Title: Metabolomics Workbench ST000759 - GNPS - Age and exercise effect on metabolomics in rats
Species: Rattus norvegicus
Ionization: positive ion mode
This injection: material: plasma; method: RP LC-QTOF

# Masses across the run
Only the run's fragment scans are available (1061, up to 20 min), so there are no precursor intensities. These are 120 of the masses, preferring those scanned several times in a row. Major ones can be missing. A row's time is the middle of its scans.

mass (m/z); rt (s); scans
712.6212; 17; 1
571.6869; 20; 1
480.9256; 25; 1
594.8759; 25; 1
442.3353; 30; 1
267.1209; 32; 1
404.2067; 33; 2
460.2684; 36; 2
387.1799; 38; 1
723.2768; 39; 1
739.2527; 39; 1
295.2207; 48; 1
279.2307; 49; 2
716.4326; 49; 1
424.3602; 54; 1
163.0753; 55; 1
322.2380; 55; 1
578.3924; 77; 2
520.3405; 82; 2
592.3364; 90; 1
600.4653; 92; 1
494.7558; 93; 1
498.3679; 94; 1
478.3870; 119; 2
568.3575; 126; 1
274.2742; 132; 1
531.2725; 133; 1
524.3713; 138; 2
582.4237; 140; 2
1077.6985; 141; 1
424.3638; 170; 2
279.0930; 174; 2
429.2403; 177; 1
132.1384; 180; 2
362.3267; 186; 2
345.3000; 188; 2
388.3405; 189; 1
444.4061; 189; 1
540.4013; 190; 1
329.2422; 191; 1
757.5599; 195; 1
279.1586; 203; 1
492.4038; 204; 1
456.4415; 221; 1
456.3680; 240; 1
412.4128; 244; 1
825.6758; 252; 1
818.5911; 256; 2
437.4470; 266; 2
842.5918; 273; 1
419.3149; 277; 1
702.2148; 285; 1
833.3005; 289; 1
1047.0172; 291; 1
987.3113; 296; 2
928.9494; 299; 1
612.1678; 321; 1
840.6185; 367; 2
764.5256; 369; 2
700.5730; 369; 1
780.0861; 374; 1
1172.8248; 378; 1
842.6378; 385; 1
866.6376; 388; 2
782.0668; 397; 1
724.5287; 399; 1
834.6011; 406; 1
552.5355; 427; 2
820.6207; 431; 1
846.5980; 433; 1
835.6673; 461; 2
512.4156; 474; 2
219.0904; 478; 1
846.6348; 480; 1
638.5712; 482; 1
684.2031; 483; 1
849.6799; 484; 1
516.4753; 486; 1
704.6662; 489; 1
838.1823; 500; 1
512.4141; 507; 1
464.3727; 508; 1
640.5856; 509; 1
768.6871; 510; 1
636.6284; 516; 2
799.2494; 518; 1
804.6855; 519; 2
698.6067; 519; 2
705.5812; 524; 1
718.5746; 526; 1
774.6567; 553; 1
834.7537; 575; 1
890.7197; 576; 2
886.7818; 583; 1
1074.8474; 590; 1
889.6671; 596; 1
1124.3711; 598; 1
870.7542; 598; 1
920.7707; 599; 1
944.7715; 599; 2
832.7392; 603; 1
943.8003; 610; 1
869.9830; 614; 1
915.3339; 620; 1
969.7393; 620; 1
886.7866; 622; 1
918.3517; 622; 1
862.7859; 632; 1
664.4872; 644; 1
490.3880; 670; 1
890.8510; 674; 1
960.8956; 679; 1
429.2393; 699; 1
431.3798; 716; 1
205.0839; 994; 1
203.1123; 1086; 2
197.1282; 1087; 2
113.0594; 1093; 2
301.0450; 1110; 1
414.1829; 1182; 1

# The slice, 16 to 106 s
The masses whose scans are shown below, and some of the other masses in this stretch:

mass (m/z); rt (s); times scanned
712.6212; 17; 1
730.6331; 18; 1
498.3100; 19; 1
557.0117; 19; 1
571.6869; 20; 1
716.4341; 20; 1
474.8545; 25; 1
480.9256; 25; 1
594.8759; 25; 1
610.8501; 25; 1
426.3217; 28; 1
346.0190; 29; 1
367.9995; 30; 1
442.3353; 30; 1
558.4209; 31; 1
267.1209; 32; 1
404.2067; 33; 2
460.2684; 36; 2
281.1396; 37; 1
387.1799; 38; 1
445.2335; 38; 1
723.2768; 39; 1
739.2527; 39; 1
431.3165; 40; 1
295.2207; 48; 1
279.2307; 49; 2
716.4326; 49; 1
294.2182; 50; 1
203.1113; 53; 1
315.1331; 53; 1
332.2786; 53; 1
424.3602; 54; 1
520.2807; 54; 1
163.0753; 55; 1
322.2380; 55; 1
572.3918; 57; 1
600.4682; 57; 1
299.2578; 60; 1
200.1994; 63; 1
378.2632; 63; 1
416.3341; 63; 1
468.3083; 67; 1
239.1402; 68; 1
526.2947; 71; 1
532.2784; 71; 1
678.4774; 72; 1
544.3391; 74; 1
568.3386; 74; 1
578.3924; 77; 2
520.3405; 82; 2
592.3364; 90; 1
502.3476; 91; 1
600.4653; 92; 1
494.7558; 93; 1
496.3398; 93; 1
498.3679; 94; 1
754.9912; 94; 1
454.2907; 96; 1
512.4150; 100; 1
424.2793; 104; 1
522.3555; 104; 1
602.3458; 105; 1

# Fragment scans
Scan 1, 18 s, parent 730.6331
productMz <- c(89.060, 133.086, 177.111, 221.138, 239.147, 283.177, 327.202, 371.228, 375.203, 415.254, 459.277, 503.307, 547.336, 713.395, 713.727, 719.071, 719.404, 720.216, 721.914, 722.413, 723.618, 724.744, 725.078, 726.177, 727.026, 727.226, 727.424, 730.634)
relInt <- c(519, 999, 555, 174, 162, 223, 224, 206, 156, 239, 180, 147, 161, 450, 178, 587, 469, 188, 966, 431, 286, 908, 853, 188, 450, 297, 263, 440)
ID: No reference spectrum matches. Formula: undetermined. Small ions: 89.060 C4H9O2+. Often a marker: 89.060 (polyethylene glycol unit); isomers are possible.

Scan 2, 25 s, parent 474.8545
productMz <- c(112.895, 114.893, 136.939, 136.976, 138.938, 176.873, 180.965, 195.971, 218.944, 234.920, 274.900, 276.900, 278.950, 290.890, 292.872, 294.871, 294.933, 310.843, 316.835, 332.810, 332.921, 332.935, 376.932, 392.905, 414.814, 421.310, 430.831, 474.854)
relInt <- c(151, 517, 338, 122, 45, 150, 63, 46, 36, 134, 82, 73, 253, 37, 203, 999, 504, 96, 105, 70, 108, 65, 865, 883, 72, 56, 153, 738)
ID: Likely inorganic or metal-containing ion.

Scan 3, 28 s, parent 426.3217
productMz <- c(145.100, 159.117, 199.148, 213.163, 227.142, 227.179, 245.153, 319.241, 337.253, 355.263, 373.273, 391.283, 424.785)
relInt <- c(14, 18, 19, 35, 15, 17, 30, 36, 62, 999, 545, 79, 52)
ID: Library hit: cholic acid; C24H40O5; [M+NH4]+; CC(CCC(=O)O)C1CCC2C3C(O)CC4CC(O)CCC4(C)C3CC(O)C12C. Regioisomers cannot be ruled out by MS2.
Peak assignments:
391.283 C24H39O4+ (H2O + NH3 lost)
373.273 C24H37O3+ (2 H2O + NH3 lost)
355.263 C24H35O2+
337.253 C24H33O+
227.179 C17H23+
227.142 C16H19O+
213.163 C16H21+
199.148 C15H19+
159.117 C12H15+
145.100 C11H13+

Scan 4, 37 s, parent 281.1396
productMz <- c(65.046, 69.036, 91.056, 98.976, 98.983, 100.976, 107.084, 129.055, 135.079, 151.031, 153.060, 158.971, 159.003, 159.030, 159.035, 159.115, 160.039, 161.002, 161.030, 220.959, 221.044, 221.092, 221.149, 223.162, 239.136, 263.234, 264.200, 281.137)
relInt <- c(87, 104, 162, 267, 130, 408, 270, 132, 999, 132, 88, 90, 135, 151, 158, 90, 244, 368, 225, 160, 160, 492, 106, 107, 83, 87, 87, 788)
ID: Composition C15H21O5+; not identified further. A better scan would help confirm this. Some main peaks are unassigned, so the spectrum may be mixed.

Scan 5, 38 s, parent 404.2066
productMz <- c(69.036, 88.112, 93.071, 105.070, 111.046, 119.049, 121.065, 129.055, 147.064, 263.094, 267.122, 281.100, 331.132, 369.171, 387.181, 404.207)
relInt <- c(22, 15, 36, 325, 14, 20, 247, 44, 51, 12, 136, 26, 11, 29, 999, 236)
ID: C22H30NO6+; most likely C22H26O6 as [M+NH4]+. No structure assigned.
Peak assignments:
404.207 precursor
387.181 C22H27O6+ (NH3 lost)
267.122 C14H19O5+
129.055 C6H9O3+
121.065 C8H9O+
105.070 C8H9+
Candidates for C22H26O6 [M+NH4]+, with the chance of each:
Cc1ccc(C2OC3COC(c4ccc(C)cc4)OC3C(C(O)CO)O2)cc1: 0.47
Cc1cccc(C2OC3COC(c4cccc(C)c4)OC3C(C(O)CO)O2)c1: 0.06
Cc1ccccc1C1OC2COC(c3ccccc3C)OC2C(C(O)CO)O1: 0.05
Cc1ccc(C2OCC(C3OC(c4ccc(C)cc4)OC3C(O)CO)O2)cc1: 0.04
other: 0.38

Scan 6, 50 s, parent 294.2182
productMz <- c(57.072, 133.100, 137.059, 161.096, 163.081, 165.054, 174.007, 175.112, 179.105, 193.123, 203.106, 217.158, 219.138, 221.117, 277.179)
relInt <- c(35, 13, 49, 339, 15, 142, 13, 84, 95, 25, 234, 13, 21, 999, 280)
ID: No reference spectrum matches. Ranked ion formulas (unconfirmed): C16H28N3O2+, score 0.57. The first would be C16H27N3O2 as [M+H]+. Assuming C16H28N3O2+: peaks explained: 175.112 C12H15O+, 161.096 C11H13O+.

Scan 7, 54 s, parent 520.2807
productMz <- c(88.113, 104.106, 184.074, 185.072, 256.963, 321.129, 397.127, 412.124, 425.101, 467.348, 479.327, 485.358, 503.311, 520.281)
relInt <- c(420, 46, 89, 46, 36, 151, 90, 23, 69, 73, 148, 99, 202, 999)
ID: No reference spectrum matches. Formula: undetermined. Small ions: 104.106 C5H14NO+, 88.113 C5H14N+.

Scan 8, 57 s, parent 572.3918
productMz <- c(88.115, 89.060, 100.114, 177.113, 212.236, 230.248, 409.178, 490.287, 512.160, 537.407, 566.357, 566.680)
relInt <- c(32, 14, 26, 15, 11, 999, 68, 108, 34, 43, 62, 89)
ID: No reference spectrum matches. Ranked ion formulas (unconfirmed): C27H59NO9P+, score 0.18.

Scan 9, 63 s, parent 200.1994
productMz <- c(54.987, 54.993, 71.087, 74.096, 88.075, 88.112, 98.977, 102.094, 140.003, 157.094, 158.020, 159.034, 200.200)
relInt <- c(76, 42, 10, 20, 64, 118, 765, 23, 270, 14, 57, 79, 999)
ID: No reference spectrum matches. Formula: undetermined. Small ions: 88.112 C5H14N+, 88.075 C4H10NO+.

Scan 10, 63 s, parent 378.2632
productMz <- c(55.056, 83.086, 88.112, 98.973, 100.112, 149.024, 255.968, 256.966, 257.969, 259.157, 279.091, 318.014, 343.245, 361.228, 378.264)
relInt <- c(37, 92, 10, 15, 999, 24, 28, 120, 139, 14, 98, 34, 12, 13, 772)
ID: C22H36NO4+; most likely C22H35NO4 as [M+H]+. No structure assigned.
Peak assignments:
378.264 precursor
100.112 C6H14N+
83.086 C6H11+

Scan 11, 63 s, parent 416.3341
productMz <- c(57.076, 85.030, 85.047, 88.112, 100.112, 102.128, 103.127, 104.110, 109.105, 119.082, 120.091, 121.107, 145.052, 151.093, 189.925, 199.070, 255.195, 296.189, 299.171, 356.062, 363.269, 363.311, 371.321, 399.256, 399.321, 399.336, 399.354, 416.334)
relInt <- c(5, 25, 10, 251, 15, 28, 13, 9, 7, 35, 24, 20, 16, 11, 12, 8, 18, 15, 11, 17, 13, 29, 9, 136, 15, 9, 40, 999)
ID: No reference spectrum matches. Formula: undetermined. Small ions: 102.128 C6H16N+, 100.112 C6H14N+, 88.112 C5H14N+.

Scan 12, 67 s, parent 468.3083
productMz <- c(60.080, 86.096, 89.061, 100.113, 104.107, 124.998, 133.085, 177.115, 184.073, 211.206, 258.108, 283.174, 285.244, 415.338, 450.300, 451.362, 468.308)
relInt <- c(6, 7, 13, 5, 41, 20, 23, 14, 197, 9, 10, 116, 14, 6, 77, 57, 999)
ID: [M+H]+ of LPC 14:0, C22H46NO7P (rule-based lipid annotation). The spectrum gives chain length, not branching or attachment site.
Peak assignments:
468.308 precursor
450.300 C22H45NO6P+ (H2O lost)
285.244 C17H33O3+
211.206 C14H27O+
184.073 C5H15NO4P+
104.107 C5H14NO+
89.061 C4H9O2+

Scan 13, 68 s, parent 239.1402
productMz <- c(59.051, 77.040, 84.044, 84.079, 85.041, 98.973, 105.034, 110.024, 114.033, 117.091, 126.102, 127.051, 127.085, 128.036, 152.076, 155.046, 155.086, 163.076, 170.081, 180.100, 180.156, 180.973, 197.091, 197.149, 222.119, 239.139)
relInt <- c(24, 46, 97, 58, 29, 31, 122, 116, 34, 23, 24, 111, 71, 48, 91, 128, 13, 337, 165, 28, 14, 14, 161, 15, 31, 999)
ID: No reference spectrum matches. Formula: undetermined. Small ions: 110.024 C5H4NO2+.

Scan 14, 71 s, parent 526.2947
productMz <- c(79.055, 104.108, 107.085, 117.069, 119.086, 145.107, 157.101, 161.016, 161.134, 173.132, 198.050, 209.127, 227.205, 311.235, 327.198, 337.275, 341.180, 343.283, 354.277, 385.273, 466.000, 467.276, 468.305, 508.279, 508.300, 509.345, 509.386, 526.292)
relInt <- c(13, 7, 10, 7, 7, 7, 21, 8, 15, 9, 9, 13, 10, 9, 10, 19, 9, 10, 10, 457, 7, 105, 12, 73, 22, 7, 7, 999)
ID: Level 3: LPE 22:6 | C27H44NO7P | [M+H]+. Double-bond position and branching are not determined.
Peak assignments:
526.292 precursor
385.273 C25H37O3+
337.275 C21H37O3+
157.101 C12H13+

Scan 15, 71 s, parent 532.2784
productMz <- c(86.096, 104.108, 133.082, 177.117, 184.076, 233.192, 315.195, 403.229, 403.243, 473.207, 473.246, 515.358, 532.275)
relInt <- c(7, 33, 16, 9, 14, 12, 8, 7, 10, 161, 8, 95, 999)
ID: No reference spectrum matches. Formula: undetermined. Losses from the precursor: C3H9N to 473.207. Small ions: 104.108 C5H14NO+. Often a marker: 104.108 (choline); isomers are possible.

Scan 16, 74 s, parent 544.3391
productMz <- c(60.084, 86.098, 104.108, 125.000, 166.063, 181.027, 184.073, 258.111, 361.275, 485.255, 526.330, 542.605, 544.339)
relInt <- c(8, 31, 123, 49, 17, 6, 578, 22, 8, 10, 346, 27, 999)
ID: Lipid: LPC 20:4 (C28H50NO7P, [M+H]+). Double-bond position and branching are not determined.
Peak assignments:
544.339 precursor
526.330 C28H49NO6P+ (H2O lost)
184.073 C5H15NO4P+
125.000 C2H6O4P+

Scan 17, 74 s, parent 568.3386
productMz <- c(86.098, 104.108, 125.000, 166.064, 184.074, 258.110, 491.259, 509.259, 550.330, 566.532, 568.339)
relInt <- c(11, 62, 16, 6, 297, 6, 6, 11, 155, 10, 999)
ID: Fragments are those of a lysophosphatidylcholine. Mass fits LPC 22:6, C30H50NO7P, as [M+H]+.
Peak assignments:
568.339 precursor
550.330 C30H49NO6P+ (H2O lost)
184.074 C5H15NO4P+
125.000 C2H6O4P+

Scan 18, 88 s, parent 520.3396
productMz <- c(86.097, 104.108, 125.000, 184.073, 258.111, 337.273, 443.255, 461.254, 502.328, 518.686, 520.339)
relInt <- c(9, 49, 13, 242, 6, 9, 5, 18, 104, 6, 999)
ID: Level 3: LPC 18:2 | C26H50NO7P | [M+H]+.
Peak assignments:
520.339 precursor
502.328 C26H49NO6P+ (H2O lost)
184.073 C5H15NO4P+
125.000 C2H6O4P+
104.108 C5H14NO+

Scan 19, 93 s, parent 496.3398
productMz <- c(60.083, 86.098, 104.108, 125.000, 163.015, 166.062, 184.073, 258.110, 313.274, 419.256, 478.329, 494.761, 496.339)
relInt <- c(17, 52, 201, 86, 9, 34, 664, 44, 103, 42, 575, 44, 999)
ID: [M+H]+ of LPC 16:0, C24H50NO7P (rule-based lipid annotation).
Peak assignments:
496.339 precursor
478.329 C24H49NO6P+ (H2O lost)
419.256 C21H40O6P+
313.274 C19H37O3+
258.110 C8H21NO6P+
184.073 C5H15NO4P+
166.062 C5H13NO3P+
125.000 C2H6O4P+
104.108 C5H14NO+

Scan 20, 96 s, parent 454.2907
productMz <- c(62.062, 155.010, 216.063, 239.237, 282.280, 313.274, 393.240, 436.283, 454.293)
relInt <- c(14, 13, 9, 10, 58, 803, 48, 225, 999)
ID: [M+H]+ of LPE 16:0, C21H44NO7P (rule-based lipid annotation). The spectrum gives chain length, not branching or attachment site.
Peak assignments:
454.293 precursor
436.283 C21H43NO6P+ (H2O lost)
393.240 C19H38O6P+ (C2H7NO lost)
313.274 C19H37O3+
282.280 C18H36NO+

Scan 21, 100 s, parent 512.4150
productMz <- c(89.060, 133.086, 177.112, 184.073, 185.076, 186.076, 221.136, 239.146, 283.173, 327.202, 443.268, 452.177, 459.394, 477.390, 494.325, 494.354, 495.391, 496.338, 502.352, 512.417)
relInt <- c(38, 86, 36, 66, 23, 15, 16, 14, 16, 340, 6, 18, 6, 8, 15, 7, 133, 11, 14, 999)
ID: C26H58NO8+; most likely C26H54O8 as [M+NH4]+. No structure assigned. Class: Organooxygen compounds.
Peak assignments:
512.417 precursor
495.391 C26H55O8+ (NH3 lost)
327.202 C14H31O8+
177.112 C8H17O4+
133.086 C6H13O3+
89.060 C4H9O2+
Candidates for C26H54O8 [M+NH4]+, with the chance of each:
Dodecylheptaglycol, CCCCCCCCCCCCOCCOCCOCCOCCOCCOCCOCCO: 0.14
CCCCCCCCCCC(C)OCCOCCOCCOCCOCCOCCOCCO (in silico): 0.07
CCCCCCCC(CCCC)OCCOCCOCCOCCOCCOCCOCCO: 0.06
other: 0.73

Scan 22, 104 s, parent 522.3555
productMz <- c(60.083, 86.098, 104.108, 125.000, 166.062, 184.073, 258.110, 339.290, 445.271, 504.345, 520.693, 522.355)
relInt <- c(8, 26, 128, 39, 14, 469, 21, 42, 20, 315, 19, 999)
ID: [M+H]+ of LPC 18:1, C26H52NO7P (rule-based lipid annotation).
Peak assignments:
522.355 precursor
504.345 C26H51NO6P+ (H2O lost)
445.271 C23H42O6P+
339.290 C21H39O3+
258.110 C8H21NO6P+
184.073 C5H15NO4P+
125.000 C2H6O4P+
104.108 C5H14NO+

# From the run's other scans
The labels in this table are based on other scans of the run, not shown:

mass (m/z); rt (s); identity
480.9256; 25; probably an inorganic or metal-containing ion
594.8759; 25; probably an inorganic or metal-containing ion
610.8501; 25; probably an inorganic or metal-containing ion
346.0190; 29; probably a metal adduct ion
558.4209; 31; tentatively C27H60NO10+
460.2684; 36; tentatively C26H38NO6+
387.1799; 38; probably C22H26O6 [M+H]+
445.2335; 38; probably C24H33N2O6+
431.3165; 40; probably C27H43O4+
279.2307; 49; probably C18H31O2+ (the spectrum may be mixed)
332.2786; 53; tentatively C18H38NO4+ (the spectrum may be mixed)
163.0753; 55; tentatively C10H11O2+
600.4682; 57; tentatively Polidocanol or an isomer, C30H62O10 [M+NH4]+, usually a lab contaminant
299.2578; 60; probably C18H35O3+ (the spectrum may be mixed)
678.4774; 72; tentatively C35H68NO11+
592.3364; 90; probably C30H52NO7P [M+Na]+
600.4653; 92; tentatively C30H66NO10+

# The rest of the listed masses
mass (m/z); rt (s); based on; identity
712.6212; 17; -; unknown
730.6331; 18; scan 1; unknown
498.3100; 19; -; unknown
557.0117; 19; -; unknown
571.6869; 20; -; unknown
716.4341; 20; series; likely a PEG-type polymer or detergent, in a series with steps of C2H4O
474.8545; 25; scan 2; probably an inorganic or metal-containing ion
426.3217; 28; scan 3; putatively cholic acid, C24H40O5 [M+NH4]+
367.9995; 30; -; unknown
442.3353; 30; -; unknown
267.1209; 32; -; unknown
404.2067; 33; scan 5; probably C22H26O6 [M+NH4]+
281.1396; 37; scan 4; probably C15H21O5+ (the spectrum may be mixed)
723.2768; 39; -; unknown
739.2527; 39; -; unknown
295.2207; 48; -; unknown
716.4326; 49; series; likely a PEG-type polymer or detergent, in a series with steps of C2H4O
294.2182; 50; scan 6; unknown
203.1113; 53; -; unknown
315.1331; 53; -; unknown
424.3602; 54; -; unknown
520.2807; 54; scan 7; unknown
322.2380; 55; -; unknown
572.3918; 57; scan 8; unknown
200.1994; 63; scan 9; unknown
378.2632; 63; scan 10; probably C22H35NO4 [M+H]+
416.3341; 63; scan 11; unknown
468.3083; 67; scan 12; LPC 14:0, C22H46NO7P [M+H]+
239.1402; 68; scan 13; unknown
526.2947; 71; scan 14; LPE 22:6, C27H44NO7P [M+H]+
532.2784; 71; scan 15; unknown
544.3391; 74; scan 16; LPC 20:4, C28H50NO7P [M+H]+
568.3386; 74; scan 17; LPC 22:6, C30H50NO7P [M+H]+
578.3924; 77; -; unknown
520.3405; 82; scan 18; LPC 18:2, C26H50NO7P [M+H]+
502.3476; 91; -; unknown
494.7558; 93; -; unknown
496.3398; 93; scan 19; LPC 16:0, C24H50NO7P [M+H]+
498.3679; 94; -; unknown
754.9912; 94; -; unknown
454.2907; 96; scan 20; LPE 16:0, C21H44NO7P [M+H]+
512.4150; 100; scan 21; probably C26H54O8 [M+NH4]+
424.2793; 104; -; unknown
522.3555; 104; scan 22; LPC 18:1, C26H52NO7P [M+H]+
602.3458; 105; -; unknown